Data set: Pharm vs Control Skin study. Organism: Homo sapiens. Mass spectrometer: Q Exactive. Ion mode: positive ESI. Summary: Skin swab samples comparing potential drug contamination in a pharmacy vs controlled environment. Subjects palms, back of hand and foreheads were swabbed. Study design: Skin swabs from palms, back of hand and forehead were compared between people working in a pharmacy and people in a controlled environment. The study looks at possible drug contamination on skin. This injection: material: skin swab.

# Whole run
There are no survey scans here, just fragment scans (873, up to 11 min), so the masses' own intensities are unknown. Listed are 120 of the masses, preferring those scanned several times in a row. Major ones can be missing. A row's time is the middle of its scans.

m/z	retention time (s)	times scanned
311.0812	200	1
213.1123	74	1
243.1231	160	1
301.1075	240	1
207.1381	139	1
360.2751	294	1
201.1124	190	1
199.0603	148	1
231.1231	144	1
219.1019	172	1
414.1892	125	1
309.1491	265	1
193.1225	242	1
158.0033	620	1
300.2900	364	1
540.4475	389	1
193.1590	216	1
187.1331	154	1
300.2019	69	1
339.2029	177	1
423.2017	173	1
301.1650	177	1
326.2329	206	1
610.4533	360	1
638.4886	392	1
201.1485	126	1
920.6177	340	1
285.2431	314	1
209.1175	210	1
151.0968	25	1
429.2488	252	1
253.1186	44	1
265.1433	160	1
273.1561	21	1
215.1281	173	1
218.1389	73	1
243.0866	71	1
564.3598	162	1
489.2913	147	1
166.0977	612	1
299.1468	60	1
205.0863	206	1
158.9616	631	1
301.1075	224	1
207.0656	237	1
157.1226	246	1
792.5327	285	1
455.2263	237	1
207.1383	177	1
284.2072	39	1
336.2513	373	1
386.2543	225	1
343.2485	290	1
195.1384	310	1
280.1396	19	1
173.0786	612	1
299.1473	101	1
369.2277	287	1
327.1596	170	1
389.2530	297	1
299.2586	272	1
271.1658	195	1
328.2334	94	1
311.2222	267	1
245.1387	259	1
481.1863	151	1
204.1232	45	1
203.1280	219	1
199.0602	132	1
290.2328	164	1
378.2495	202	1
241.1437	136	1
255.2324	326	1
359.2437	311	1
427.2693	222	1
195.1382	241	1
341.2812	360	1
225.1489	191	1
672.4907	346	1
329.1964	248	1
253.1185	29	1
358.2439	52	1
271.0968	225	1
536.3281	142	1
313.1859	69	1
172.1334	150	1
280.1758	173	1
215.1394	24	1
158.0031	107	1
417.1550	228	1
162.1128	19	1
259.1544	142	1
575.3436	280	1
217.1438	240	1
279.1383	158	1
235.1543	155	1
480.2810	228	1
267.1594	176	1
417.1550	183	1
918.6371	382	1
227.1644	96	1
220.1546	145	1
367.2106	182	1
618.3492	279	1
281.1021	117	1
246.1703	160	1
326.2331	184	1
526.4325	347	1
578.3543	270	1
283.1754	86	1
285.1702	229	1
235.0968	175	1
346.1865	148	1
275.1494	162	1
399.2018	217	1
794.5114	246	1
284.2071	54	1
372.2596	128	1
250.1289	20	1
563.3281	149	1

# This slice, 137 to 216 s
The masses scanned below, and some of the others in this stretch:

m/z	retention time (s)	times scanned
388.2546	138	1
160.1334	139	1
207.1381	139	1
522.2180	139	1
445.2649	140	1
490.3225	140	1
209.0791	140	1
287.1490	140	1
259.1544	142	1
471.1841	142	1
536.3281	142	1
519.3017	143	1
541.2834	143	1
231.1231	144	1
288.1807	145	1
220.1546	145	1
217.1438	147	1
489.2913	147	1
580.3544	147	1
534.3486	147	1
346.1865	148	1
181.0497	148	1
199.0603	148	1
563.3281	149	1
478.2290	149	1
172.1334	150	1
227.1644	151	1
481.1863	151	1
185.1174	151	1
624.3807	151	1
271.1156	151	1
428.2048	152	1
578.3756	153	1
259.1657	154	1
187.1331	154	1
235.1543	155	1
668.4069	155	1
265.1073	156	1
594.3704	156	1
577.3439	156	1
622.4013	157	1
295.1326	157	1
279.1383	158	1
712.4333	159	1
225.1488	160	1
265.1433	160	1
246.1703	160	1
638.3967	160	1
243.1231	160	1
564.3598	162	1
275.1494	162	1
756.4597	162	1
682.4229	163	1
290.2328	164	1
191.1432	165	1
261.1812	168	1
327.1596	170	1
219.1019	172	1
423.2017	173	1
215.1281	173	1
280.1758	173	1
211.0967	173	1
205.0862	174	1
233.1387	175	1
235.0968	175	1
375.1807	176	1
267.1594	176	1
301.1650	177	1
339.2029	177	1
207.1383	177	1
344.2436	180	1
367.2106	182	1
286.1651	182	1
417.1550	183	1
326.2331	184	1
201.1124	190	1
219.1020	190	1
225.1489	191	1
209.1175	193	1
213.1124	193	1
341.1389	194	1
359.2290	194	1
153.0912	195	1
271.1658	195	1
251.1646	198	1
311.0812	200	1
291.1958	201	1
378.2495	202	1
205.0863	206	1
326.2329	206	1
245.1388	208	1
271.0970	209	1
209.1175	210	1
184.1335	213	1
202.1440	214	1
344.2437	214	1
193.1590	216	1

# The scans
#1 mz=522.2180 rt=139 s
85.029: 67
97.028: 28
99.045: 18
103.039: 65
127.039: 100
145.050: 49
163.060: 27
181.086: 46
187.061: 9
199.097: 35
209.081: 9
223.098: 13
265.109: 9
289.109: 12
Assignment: Ion C22H36NO13+, likely [M+NH4]+ of C22H32O13; structure open. Estimated probability 0.98.
Peak assignments:
85.029: C4H5O2+
97.028: C5H5O2+
99.045: C5H7O2+
103.039: C4H7O3+
127.039: C6H7O3+
145.050: C6H9O4+
163.060: C6H11O5+
181.086: C10H13O3+
187.061: C8H11O5+
199.097: C10H15O4+
209.081: C11H13O4+

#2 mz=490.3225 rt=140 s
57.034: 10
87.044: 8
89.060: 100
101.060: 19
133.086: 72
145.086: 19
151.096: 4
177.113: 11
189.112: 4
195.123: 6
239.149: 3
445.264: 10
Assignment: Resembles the [M+NH4]+ spectrum of undecaethylene glycol (OCCOCCOCCOCCOCCOCCOCCOCCOCCOCCOCCO, m/z 520.3328); the precursor differs by -CH2O. Likely C21H44O11, observed as [M+NH4]+. The scaffold is a hypothesis.
Peak assignments:
57.034: C3H5O+
87.044: C4H7O2+
89.060: C4H9O2+
101.060: C5H9O2+
133.086: C6H13O3+
145.086: C7H13O3+
177.113: C8H17O4+

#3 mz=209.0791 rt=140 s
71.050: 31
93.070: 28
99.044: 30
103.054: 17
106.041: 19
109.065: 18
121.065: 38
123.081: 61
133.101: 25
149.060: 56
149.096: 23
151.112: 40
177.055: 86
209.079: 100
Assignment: Best ion formula, uncertain: C9H14NaO4+. Another ion of the same compound would help confirm this. Estimated probability 0.73.
Peak assignments:
71.050: C4H7O+
93.070: C7H9+
99.044: C5H7O2+
103.054: C8H7+
106.041: C7H6O+•
109.065: C7H9O+
121.065: C8H9O+
123.081: C8H11O+ (CH3NaO3 lost)
149.060: C9H9O2+
209.079: precursor

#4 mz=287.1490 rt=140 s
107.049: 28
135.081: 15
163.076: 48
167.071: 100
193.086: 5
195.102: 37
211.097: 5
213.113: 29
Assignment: [M+H]+ of C14H22O6; best candidate, uncertain: COc1cc(CCCO)cc(OC)c1OC(CO)CO. Estimated probability 0.68. Likely class: Benzene and substituted derivatives.
Candidates for C14H22O6 [M+H]+, with the chance of each:
COc1cc(CCCO)cc(OC)c1OC(CO)CO, p=0.68
other, p=0.32
Peak assignments:
107.049: C7H7O+
135.081: C9H11O+
167.071: C9H11O3+
193.086: C11H13O3+
195.102: C11H15O3+ (C3H8O3 lost)
211.097: C11H15O4+ (C3H8O2 lost)
213.113: C11H17O4+ (C3H6O2 lost)

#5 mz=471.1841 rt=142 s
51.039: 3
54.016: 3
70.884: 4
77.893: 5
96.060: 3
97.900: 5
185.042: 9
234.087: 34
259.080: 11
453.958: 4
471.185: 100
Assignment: Ion C20H32NaO11+, likely [M+Na]+ of C20H32O11; structure open. This scan alone may not settle the call. Estimated probability 0.92.
Candidates for C20H32O11 [M+Na]+, with the chance of each:
COc1cc(OC(CO)COC2OC(CO)C(O)C(O)C2O)c(OC)cc1CCCO, p=0.21
COc1cc(CCCO)cc(OC)c1OC(CO)COC1OC(CO)C(O)C(O)C1O (in silico), p=0.14
other, p=0.65
Peak assignments:
185.042: C6H10NaO5+
234.087: C11H15NaO4+•
259.080: C9H16NaO7+
471.185: precursor

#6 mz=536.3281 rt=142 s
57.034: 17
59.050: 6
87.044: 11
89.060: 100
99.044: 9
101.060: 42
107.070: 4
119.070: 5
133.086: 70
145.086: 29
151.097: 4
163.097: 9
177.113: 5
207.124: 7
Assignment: Ion C22H50NO13+, likely [M+NH4]+ of C22H46O13; structure open. Estimated probability 0.87.
Candidates for C22H46O13 [M+NH4]+, with the chance of each:
OCCOCCOCCOCCOCC(O)COCC(O)COCCOCCOCCOCCO (in silico), p=0.09
OCCOCCOCCOCC(O)COCCOCCOCC(O)COCCOCCOCCO (in silico), p=0.05
OCCOCC(COCCO)(COCCO)COCC(COCCO)(COCCO)COCCO, p=0.03
other, p=0.83
Peak assignments:
57.034: C3H5O+
59.050: C3H7O+
87.044: C4H7O2+
89.060: C4H9O2+
99.044: C5H7O2+
101.060: C5H9O2+
107.070: C4H11O3+
119.070: C5H11O3+
133.086: C6H13O3+
145.086: C7H13O3+
151.097: C6H15O4+
163.097: C7H15O4+
177.113: C8H17O4+
207.124: C9H19O5+

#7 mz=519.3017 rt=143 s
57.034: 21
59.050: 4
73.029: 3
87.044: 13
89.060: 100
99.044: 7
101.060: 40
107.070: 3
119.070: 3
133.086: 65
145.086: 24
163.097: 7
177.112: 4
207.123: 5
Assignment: Comes out with scan 6, and the two masses fit one molecule, C22H46O13, as [M+NH4]+ there and [M+H]+ here. That would make the ion C22H47O13+.
Peak assignments:
57.034: C3H5O+
59.050: C3H7O+
87.044: C4H7O2+
89.060: C4H9O2+
99.044: C5H7O2+
101.060: C5H9O2+
133.086: C6H13O3+
145.086: C7H13O3+
163.097: C7H15O4+
177.112: C8H17O4+
207.123: C9H19O5+

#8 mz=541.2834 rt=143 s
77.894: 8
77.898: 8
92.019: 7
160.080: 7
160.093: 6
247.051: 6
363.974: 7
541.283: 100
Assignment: Appears at about the same time as scan 6, and the two masses fit one molecule, C22H46O13, as [M+NH4]+ there and [M+Na]+ here. So this ion is probably C22H46NaO13+.

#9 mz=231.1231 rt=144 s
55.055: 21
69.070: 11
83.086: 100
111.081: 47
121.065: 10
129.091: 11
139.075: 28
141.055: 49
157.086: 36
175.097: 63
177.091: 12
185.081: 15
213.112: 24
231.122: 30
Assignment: Ion C11H19O5+, likely [M+H]+ of C11H18O5; structure open. Estimated probability 0.80.
Candidates for C11H18O5 [M+H]+, with the chance of each:
8-(oxiran-2-ylmethoxy)-8-oxooctanoic acid, O=C(O)CCCCCCC(=O)OCC1CO1, p=0.25
other, p=0.75
Peak assignments:
55.055: C4H7+
69.070: C5H9+
83.086: C6H11+
111.081: C7H11O+
121.065: C8H9O+
129.091: C7H13O2+
139.075: C8H11O2+ (C3H8O3 lost)
141.055: C7H9O3+ (C4H10O2 lost)
157.086: C8H13O3+ (C3H6O2 lost)
175.097: C8H15O4+ (C3H4O lost)
177.091: C11H13O2+ (3 H2O lost)
185.081: C9H13O4+ (C2H6O lost)
213.112: C11H17O4+ (H2O lost)
231.122: precursor

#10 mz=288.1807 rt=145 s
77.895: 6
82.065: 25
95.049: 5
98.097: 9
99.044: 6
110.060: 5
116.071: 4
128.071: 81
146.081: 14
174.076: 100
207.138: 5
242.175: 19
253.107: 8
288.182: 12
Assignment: Ion C14H26NO5+, likely [M+H]+ of C14H25NO5; structure open. Estimated probability 0.97. Likely class: Carboxylic acids and derivatives.
Peak assignments:
82.065: C5H8N+
95.049: C6H7O+
98.097: C6H12N+
99.044: C5H7O2+
110.060: C6H8NO+
116.071: C5H10NO2+
128.071: C6H10NO2+
146.081: C6H12NO3+
174.076: C7H12NO4+
207.138: C13H19O2+
242.175: C13H24NO3+ (CH2O2 lost)
288.182: precursor

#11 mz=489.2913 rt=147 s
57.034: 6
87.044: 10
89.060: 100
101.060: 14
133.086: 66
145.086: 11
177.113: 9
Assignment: Ion formula C21H45O12+; adduct and structure open. Estimated probability 0.97.
Peak assignments:
57.034: C3H5O+
87.044: C4H7O2+
89.060: C4H9O2+
101.060: C5H9O2+
133.086: C6H13O3+
145.086: C7H13O3+
177.113: C8H17O4+

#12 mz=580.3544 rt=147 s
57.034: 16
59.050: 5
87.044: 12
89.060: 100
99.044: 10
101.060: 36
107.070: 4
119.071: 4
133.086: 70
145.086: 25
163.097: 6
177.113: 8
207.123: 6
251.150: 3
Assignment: Ion C24H54NO14+, likely [M+NH4]+ of C24H50O14; structure open. Estimated probability 0.99.
Candidates for C24H50O14 [M+NH4]+, with the chance of each:
OCCOCCOCCOCCOCC(O)COCCOCC(O)COCCOCCOCCOCCO (in silico), p=0.12
other, p=0.88
Peak assignments:
57.034: C3H5O+
59.050: C3H7O+
87.044: C4H7O2+
89.060: C4H9O2+
99.044: C5H7O2+
101.060: C5H9O2+
119.071: C5H11O3+
133.086: C6H13O3+
145.086: C7H13O3+
163.097: C7H15O4+
177.113: C8H17O4+
207.123: C9H19O5+

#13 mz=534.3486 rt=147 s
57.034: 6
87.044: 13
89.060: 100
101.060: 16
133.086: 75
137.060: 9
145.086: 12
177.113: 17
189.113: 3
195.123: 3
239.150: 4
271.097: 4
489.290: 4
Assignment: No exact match. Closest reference: undecaethylene glycol, OCCOCCOCCOCCOCCOCCOCCOCCOCCOCCOCCO ([M+NH4]+ 520.3328), shifted by +14.0157 (+CH2). Formula C23H48O12, [M+NH4]+. Treat the relationship as a lead only.
Peak assignments:
87.044: C4H7O2+
89.060: C4H9O2+
101.060: C5H9O2+
133.086: C6H13O3+
145.086: C7H13O3+
177.113: C8H17O4+
189.113: C9H17O4+

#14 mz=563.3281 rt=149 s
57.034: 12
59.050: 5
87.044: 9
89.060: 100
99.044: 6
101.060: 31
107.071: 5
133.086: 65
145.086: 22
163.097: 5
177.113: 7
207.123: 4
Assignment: Elutes with scan 12, and together they fit one molecule, C24H50O14, as [M+NH4]+ there and [M+H]+ here. That would make the ion C24H51O14+.
Peak assignments:
57.034: C3H5O+
59.050: C3H7O+
87.044: C4H7O2+
89.060: C4H9O2+
99.044: C5H7O2+
101.060: C5H9O2+
107.071: C4H11O3+
133.086: C6H13O3+
145.086: C7H13O3+
163.097: C7H15O4+
177.113: C8H17O4+

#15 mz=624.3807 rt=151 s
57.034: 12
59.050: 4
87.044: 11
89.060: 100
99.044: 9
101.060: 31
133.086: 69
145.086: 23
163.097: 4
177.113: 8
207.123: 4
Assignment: Ion C26H58NO15+, likely [M+NH4]+ of C26H54O15; structure open. Estimated probability 0.96.
Peak assignments:
57.034: C3H5O+
87.044: C4H7O2+
89.060: C4H9O2+
99.044: C5H7O2+
101.060: C5H9O2+
133.086: C6H13O3+
145.086: C7H13O3+
163.097: C7H15O4+
177.113: C8H17O4+

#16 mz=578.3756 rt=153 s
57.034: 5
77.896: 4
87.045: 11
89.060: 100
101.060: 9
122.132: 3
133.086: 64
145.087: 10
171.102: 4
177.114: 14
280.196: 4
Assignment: Ion C25H56NO13+, likely [M+NH4]+ of C25H52O13; structure open. Estimated probability 0.95.
Candidates for C25H52O13 [M+NH4]+, with the chance of each:
COCCOCCOCCOCCOCCOCCOCCOCCOCCOCCOCCOCCO, p=0.19
CC(O)COCCOCCOCCOCCOCCOCCOCCOCCOCCOCCOCCO, p=0.11
other, p=0.70
Peak assignments:
57.034: C3H5O+
87.045: C4H7O2+
89.060: C4H9O2+
101.060: C5H9O2+
133.086: C6H13O3+
145.087: C7H13O3+

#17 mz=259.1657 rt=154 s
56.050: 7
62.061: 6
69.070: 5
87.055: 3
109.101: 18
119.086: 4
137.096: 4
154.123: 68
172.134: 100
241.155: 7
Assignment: Ion formula C12H23N2O4+; adduct and structure open. Estimated probability 0.96.
Peak assignments:
56.050: C3H6N+
62.061: C2H8NO+
69.070: C5H9+
109.101: C8H13+
137.096: C9H13O+
154.123: C9H16NO+
172.134: C9H18NO2+ (C3H5NO2 lost)
241.155: C12H21N2O3+ (H2O lost)

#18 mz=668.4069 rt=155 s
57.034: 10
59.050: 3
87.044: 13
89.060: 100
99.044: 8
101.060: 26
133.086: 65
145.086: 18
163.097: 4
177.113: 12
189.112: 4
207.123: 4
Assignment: Ion C28H62NO16+, likely [M+NH4]+ of C28H58O16; structure open. Estimated probability 0.96.
Peak assignments:
57.034: C3H5O+
87.044: C4H7O2+
89.060: C4H9O2+
99.044: C5H7O2+
101.060: C5H9O2+
133.086: C6H13O3+
145.086: C7H13O3+
163.097: C7H15O4+
177.113: C8H17O4+

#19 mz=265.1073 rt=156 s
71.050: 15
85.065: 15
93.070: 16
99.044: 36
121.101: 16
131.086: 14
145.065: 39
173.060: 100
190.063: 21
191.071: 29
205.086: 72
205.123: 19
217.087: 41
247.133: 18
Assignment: Best ion formula, uncertain: C14H17O5+. This spectrum alone may not be enough to confirm it. Estimated probability 0.80.
Peak assignments:
71.050: C4H7O+
85.065: C5H9O+
93.070: C7H9+
99.044: C5H7O2+
121.101: C9H13+
131.086: C10H11+
145.065: C10H9O+
173.060: C11H9O2+ (C3H8O3 lost)
190.063: C11H10O3+•
191.071: C11H11O3+ (C3H6O2 lost)
205.086: C12H13O3+ (C2H4O2 lost)
217.087: C13H13O3+ (CH4O2 lost)

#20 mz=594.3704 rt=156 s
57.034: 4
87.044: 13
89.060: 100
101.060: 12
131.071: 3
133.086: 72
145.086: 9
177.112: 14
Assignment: Ion C25H56NO14+, likely [M+NH4]+ of C25H52O14; structure open. Estimated probability 0.97. Likely class: Glycerolipids.
Candidates for C25H52O14 [M+NH4]+, with the chance of each:
OCCOCCOCCOCCOCCOCCOCC(O)COCCOCCOCCOCCOCCO (in silico), p=0.07
OCCOCCOCCOCCOCCOCCOCCOCCOCCOCCOCCOCC(O)CO (in silico), p=0.05
COC(O)COCCOCCOCCOCCOCCOCCOCCOCCOCCOCCOCCO, p=0.04
OCCOCCOCCOCCOCCOCCOCCOCC(O)COCCOCCOCCOCCO (in silico), p=0.03
other, p=0.81
Peak assignments:
87.044: C4H7O2+
89.060: C4H9O2+
101.060: C5H9O2+
133.086: C6H13O3+
145.086: C7H13O3+
177.112: C8H17O4+

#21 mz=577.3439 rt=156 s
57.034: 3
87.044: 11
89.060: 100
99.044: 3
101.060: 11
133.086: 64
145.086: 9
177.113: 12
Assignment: Appears at about the same time as scan 20, and together they fit one molecule, C25H52O14, as [M+NH4]+ there and [M+H]+ here. The ion is then C25H53O14+.
Peak assignments:
87.044: C4H7O2+
89.060: C4H9O2+
101.060: C5H9O2+
133.086: C6H13O3+
145.086: C7H13O3+
177.113: C8H17O4+

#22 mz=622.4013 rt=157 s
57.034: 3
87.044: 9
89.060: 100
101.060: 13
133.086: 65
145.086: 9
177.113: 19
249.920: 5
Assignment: Ion C27H60NO14+, likely [M+NH4]+ of C27H56O14; structure open. Estimated probability 0.86. Likely class: Organooxygen compounds.
Candidates for C27H56O14 [M+NH4]+, with the chance of each:
COCCOCCOCCOCCOCCOCCOCCOCCOCCOCCOCCOCCOCCO, p=0.24
OCCOCCOCCOCCOCCOCCOCCCOCCOCCOCCOCCOCCOCCO (in silico), p=0.04
CC(COCCOCCOCCOCCOCCOCCO)OCCOCCOCCOCCOCCOCCO (in silico), p=0.03
CC(O)COCCOCCOCCOCCOCCOCCOCCOCCOCCOCCOCCOCCO (in silico), p=0.03
other, p=0.66
Peak assignments:
87.044: C4H7O2+
89.060: C4H9O2+
101.060: C5H9O2+
133.086: C6H13O3+
145.086: C7H13O3+
177.113: C8H17O4+

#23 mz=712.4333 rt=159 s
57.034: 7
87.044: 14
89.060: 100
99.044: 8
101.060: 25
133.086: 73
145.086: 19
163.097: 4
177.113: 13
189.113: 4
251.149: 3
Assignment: By mass alone: 145.086 C7H13O3+, 133.086 C6H13O3+, 101.060 C5H9O2+, 99.044 C5H7O2+, 89.060 C4H9O2+, 87.044 C4H7O2+. No confident formula. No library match.

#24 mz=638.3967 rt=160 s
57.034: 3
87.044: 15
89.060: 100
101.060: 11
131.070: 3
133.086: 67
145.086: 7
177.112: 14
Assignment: Ion C27H60NO15+, likely [M+NH4]+ of C27H56O15; structure open. Estimated probability 0.96. Likely class: Glycerolipids.
Candidates for C27H56O15 [M+NH4]+, with the chance of each:
OCCOCCOCCOCCOCCOCCOCCOCCOCCOCCOCCOCOCCOCCO, p=0.11
OCCOCCOCCOCCOCCOCCOCC(O)COCCOCCOCCOCCOCCOCCO (in silico), p=0.10
other, p=0.79
Peak assignments:
87.044: C4H7O2+
89.060: C4H9O2+
101.060: C5H9O2+
133.086: C6H13O3+
145.086: C7H13O3+
177.112: C8H17O4+

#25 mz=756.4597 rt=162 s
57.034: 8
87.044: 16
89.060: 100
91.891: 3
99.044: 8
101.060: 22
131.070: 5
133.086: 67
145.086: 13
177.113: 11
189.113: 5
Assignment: By mass alone: 145.086 C7H13O3+, 133.086 C6H13O3+, 101.060 C5H9O2+, 99.044 C5H7O2+, 89.060 C4H9O2+, 87.044 C4H7O2+, 57.034 C3H5O+. No confident formula. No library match.

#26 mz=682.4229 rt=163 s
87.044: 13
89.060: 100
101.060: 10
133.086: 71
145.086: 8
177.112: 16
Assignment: Ion C29H64NO16+, likely [M+NH4]+ of C29H60O16; structure open. Estimated probability 0.79.
Candidates for C29H60O16 [M+NH4]+, with the chance of each:
OCCOCCOCCOCCOCCOCCOCCOCC(O)COCCOCCOCCOCCOCCOCCO (in silico), p=0.09
COC(O)COCCOCCOCCOCCOCCOCCOCCOCCOCCOCCOCCOCCOCCO, p=0.05
OCCOCCOCCOCCOCCOCCOCC(O)CC(O)COCCOCCOCCOCCOCCOCCO (in silico), p=0.03
other, p=0.83
Peak assignments:
87.044: C4H7O2+
89.060: C4H9O2+
101.060: C5H9O2+
133.086: C6H13O3+
145.086: C7H13O3+
177.112: C8H17O4+

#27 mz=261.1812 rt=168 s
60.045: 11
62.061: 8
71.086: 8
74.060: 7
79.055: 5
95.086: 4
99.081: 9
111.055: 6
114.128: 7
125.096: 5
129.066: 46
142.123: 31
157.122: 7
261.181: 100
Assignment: Ion C12H25N2O4+, likely [M+H]+ of C12H24N2O4; structure open. Estimated probability 0.82. Likely class: Carboxylic acids and derivatives.
Peak assignments:
60.045: C2H6NO+
62.061: C2H8NO+
71.086: C5H11+
74.060: C3H8NO+
79.055: C6H7+
95.086: C7H11+
99.081: C6H11O+
111.055: C5H7N2O+
114.128: C7H16N+
125.096: C8H13O+
129.066: C5H9N2O2+
142.123: C8H16NO+
157.122: C9H17O2+
261.181: precursor

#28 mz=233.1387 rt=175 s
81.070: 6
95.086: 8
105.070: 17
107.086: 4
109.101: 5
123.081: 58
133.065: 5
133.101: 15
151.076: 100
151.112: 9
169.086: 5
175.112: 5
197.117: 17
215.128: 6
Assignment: Ion C11H21O5+, likely [M+H]+ of C11H20O5; structure open. Estimated probability 0.97.
Peak assignments:
81.070: C6H9+
95.086: C7H11+
105.070: C8H9+
107.086: C8H11+
109.101: C8H13+
123.081: C8H11O+
133.065: C9H9O+
133.101: C10H13+
151.076: C9H11O2+
151.112: C10H15O+
169.086: C9H13O3+
197.117: C11H17O3+ (2 H2O lost)
215.128: C11H19O4+ (H2O lost)

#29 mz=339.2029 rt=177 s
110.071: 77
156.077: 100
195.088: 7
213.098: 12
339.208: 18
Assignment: Ion C16H27N4O4+, likely [M+H]+ of C16H26N4O4; structure open. Estimated probability 0.86. Likely class: Carboxylic acids and derivatives.
Peak assignments:
110.071: C5H8N3+
156.077: C6H10N3O2+
195.088: C8H11N4O2+
213.098: C8H13N4O3+

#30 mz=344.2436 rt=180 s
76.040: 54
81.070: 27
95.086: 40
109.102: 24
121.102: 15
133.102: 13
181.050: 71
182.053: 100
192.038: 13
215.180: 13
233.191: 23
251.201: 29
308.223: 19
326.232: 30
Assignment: Best ion formula, uncertain: C18H34NO5+. Estimated probability 0.56.
Candidates for C18H33NO5 [M+H]+, with the chance of each:
O=C(O)CNC(=O)CCCCCCCCC(=O)CCCCCCO (in silico), p=0.13
other, p=0.87
Peak assignments:
76.040: C2H6NO2+
81.070: C6H9+
95.086: C7H11+
109.102: C8H13+
121.102: C9H13+
133.102: C10H13+
181.050: C9H9O4+
215.180: C16H23+
233.191: C16H25O+
251.201: C16H27O2+ (C2H7NO3 lost)
308.223: C18H30NO3+ (2 H2O lost)
326.232: C18H32NO4+ (H2O lost)

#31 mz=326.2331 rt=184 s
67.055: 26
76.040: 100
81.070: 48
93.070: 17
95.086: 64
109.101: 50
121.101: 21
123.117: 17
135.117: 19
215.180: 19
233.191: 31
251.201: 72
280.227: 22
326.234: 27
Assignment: A weak lead: FA 16:2;O amide of glycine, C18H31NO4, [M+H]+. Estimated probability 0.71.
Peak assignments:
67.055: C5H7+
76.040: C2H6NO2+
81.070: C6H9+
93.070: C7H9+
95.086: C7H11+
109.101: C8H13+
121.101: C9H13+
123.117: C9H15+
135.117: C10H15+
215.180: C16H23+
233.191: C16H25O+ (C2H7NO3 lost)
251.201: C16H27O2+ (C2H5NO2 lost)
280.227: C17H30NO2+ (CH2O2 lost)
326.234: precursor

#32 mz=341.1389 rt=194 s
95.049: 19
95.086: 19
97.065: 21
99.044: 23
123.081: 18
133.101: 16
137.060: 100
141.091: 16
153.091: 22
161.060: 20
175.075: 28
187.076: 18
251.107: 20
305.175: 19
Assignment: Best ion formula, uncertain: C20H21O5+. Estimated probability 0.83.
Peak assignments:
95.049: C6H7O+
95.086: C7H11+
97.065: C6H9O+
99.044: C5H7O2+
123.081: C8H11O+
133.101: C10H13+
137.060: C8H9O2+
141.091: C8H13O2+
153.091: C9H13O2+
161.060: C10H9O2+
175.075: C11H11O2+
187.076: C12H11O2+
251.107: C17H15O2+ (C3H6O3 lost)

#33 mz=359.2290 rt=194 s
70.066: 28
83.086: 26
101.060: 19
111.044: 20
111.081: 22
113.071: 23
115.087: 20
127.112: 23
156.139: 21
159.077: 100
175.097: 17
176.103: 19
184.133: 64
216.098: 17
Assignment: Best ion formula, uncertain: C16H31N4O5+. Estimated probability 0.83. Likely class: Carboxylic acids and derivatives.
Peak assignments:
70.066: C4H8N+
83.086: C6H11+
101.060: C5H9O2+
111.044: C6H7O2+
111.081: C7H11O+
113.071: C5H9N2O+
115.087: C5H11N2O+
127.112: C8H15O+
156.139: C9H18NO+
159.077: C6H11N2O3+
175.097: C8H15O4+
176.103: C6H14N3O3+
184.133: C10H18NO2+
216.098: C8H14N3O4+

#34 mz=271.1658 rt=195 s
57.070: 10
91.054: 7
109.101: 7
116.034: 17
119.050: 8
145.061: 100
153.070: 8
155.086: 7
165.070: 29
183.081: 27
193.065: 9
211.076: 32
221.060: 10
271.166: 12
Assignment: By mass alone: 145.061 C5H9N2O3+, 116.034 C4H6NO3+, 109.101 C8H13+, 91.054 C7H7+, 57.070 C4H9+. No confident formula. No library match.

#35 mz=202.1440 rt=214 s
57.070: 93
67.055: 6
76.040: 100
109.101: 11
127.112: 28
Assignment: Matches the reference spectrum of Capryloylglycine. Formula C10H19NO3, ion [M+H]+, structure CCCCCCCC(O)=NCC(=O)O.
Peak assignments:
57.070: C4H9+ from *CCCC
67.055: C5H7+
76.040: C2H6NO2+
109.101: C8H13+ (C2H7NO3 lost)
127.112: C8H15O+ (C2H5NO2 lost)

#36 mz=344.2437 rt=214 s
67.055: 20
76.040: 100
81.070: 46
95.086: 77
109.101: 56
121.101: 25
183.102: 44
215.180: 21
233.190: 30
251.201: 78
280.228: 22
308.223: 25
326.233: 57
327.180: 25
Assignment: Ion C18H34NO5+, likely [M+H]+ of C18H33NO5; structure open. Estimated probability 0.96. Likely class: Carboxylic acids and derivatives.
Candidates for C18H33NO5 [M+H]+, with the chance of each:
O=C(O)CNC(=O)CCCCCCCCC(=O)CCCCCCO (in silico), p=0.09
16-(carboxymethylamino)-16-oxohexadecanoic acid, O=C(O)CCCCCCCCCCCCCCC(=O)NCC(=O)O (in silico), p=0.03
other, p=0.88
Peak assignments:
67.055: C5H7+
76.040: C2H6NO2+
81.070: C6H9+
95.086: C7H11+
109.101: C8H13+
121.101: C9H13+
183.102: C10H15O3+
215.180: C16H23+
233.190: C16H25O+
251.201: C16H27O2+ (C2H7NO3 lost)
280.228: C17H30NO2+ (CH2O2 + H2O lost)
308.223: C18H30NO3+ (2 H2O lost)
326.233: C18H32NO4+ (H2O lost)

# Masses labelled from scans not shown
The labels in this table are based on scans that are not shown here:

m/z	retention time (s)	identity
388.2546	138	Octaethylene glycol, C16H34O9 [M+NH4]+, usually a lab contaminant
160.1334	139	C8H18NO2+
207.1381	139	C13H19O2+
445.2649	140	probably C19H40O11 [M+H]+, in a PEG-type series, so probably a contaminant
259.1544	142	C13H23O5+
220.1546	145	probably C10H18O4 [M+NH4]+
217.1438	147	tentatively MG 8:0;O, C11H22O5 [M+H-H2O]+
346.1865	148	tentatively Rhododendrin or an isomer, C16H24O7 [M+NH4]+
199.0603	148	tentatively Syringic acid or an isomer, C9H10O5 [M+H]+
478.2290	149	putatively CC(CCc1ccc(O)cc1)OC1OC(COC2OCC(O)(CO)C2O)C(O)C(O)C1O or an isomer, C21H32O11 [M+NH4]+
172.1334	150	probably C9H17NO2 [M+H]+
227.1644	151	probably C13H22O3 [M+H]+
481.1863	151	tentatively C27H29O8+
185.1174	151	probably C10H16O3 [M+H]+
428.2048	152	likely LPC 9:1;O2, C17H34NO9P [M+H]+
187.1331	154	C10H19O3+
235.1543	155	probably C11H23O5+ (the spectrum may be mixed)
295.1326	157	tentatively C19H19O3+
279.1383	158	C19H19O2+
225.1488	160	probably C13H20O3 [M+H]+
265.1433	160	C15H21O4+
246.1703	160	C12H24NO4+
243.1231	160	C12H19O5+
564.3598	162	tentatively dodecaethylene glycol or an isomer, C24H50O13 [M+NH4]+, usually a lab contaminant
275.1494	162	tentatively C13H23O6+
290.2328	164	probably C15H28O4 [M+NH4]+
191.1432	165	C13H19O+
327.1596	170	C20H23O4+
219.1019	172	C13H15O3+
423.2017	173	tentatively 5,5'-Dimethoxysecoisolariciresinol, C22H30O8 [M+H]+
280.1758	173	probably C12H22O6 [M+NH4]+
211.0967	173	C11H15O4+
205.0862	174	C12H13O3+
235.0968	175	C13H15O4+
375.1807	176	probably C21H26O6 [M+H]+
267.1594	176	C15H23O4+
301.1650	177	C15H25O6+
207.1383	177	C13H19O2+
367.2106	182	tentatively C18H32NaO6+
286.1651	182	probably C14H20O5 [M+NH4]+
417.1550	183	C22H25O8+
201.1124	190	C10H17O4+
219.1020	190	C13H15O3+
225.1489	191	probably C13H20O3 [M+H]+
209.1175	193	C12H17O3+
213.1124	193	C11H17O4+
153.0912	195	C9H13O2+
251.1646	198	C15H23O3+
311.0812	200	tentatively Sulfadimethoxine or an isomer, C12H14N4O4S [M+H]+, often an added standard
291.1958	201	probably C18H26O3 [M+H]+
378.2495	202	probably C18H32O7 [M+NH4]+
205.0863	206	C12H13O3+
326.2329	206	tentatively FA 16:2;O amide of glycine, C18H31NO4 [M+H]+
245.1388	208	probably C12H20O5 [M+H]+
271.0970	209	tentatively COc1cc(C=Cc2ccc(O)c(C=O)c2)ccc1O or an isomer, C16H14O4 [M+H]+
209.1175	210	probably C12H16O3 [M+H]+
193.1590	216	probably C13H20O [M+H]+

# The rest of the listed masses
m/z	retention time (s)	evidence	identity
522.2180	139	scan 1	probably C22H32O13 [M+NH4]+
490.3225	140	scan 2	probably C21H44O11 [M+NH4]+, in a PEG-type series, so probably a contaminant
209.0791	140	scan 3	tentatively C9H14NaO4+
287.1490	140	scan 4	tentatively COc1cc(CCCO)cc(OC)c1OC(CO)CO, C14H22O6 [M+H]+
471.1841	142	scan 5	probably C20H32O11 [M+Na]+
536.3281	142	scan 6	probably C22H46O13 [M+NH4]+, in a PEG-type series, so probably a contaminant
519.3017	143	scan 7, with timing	probably [M+H]+ of the molecule that gives 536.3281 (C22H46O13), in a PEG-type series, so probably a contaminant
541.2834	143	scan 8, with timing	probably [M+Na]+ of the molecule that gives 536.3281 (C22H46O13), in a PEG-type series, so probably a contaminant
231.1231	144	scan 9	probably C11H18O5 [M+H]+
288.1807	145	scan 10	probably C14H25NO5 [M+H]+
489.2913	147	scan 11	C21H45O12+, in a PEG-type series, so probably a contaminant
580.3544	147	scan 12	probably C24H50O14 [M+NH4]+, in a PEG-type series, so probably a contaminant
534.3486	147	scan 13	probably C23H48O12 [M+NH4]+, in a PEG-type series, so probably a contaminant
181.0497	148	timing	probably [M+H-H2O]+ of the molecule that gives 199.0603 (tentatively Syringic acid or an isomer)
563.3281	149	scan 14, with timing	probably [M+H]+ of the molecule that gives 580.3544 (C24H50O14), in a PEG-type series, so probably a contaminant
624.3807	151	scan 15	probably C26H54O15 [M+NH4]+, in a PEG-type series, so probably a contaminant
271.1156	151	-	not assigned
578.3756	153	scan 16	probably C25H52O13 [M+NH4]+, in a PEG-type series, so probably a contaminant
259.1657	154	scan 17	C12H23N2O4+
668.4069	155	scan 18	probably C28H58O16 [M+NH4]+, in a PEG-type series, so probably a contaminant
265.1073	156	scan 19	tentatively C14H17O5+
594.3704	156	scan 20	probably C25H52O14 [M+NH4]+, in a PEG-type series, so probably a contaminant
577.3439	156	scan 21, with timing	probably [M+H]+ of the molecule that gives 594.3704 (C25H52O14), in a PEG-type series, so probably a contaminant
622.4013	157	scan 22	probably C27H56O14 [M+NH4]+, in a PEG-type series, so probably a contaminant
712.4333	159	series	probably a PEG-type polymer or detergent, in a series 44.026 Da apart in neutral mass
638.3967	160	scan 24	probably C27H56O15 [M+NH4]+, in a PEG-type series, so probably a contaminant
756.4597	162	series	probably a PEG-type polymer or detergent, in a series 44.026 Da apart in neutral mass
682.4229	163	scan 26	probably C29H60O16 [M+NH4]+, in a PEG-type series, so probably a contaminant
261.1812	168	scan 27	probably C12H24N2O4 [M+H]+
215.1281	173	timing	probably [M+H-H2O]+ of the molecule that gives 233.1387 (C11H20O5)
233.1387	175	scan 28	probably C11H20O5 [M+H]+
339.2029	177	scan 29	probably C16H26N4O4 [M+H]+
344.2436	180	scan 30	tentatively C18H34NO5+
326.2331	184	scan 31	tentatively FA 16:2;O amide of glycine, C18H31NO4 [M+H]+
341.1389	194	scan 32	tentatively C20H21O5+
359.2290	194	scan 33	tentatively C16H31N4O5+
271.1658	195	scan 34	not assigned
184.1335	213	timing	probably [M+H-H2O]+ of the molecule that gives 202.1440 (putatively Capryloylglycine)
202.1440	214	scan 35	putatively Capryloylglycine, C10H19NO3 [M+H]+
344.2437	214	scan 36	probably C18H33NO5 [M+H]+

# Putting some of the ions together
- At 142 s, 3 masses probably come from one molecule, C22H46O13, in a PEG-type series, so probably a contaminant: 536.3281 [M+NH4]+, 519.3017 [M+H]+ and 541.2834 [M+Na]+.
- At 147 s, 2 masses probably come from one molecule, C24H50O14, in a PEG-type series, so probably a contaminant: 580.3544 [M+NH4]+ and 563.3281 [M+H]+.
- At 148 s, 2 masses probably come from one molecule, tentatively Syringic acid or an isomer (C9H10O5): 199.0603 [M+H]+ and 181.0497 [M+H-H2O]+.
- At 156 s, 2 masses probably come from one molecule, C25H52O14, in a PEG-type series, so probably a contaminant: 594.3704 [M+NH4]+ and 577.3439 [M+H]+.
- At 175 s, 2 masses probably come from one molecule, C11H20O5: 233.1387 [M+H]+ and 215.1281 [M+H-H2O]+.
- At 214 s, 2 masses probably come from one molecule, putatively Capryloylglycine (C10H19NO3): 202.1440 [M+H]+ and 184.1335 [M+H-H2O]+.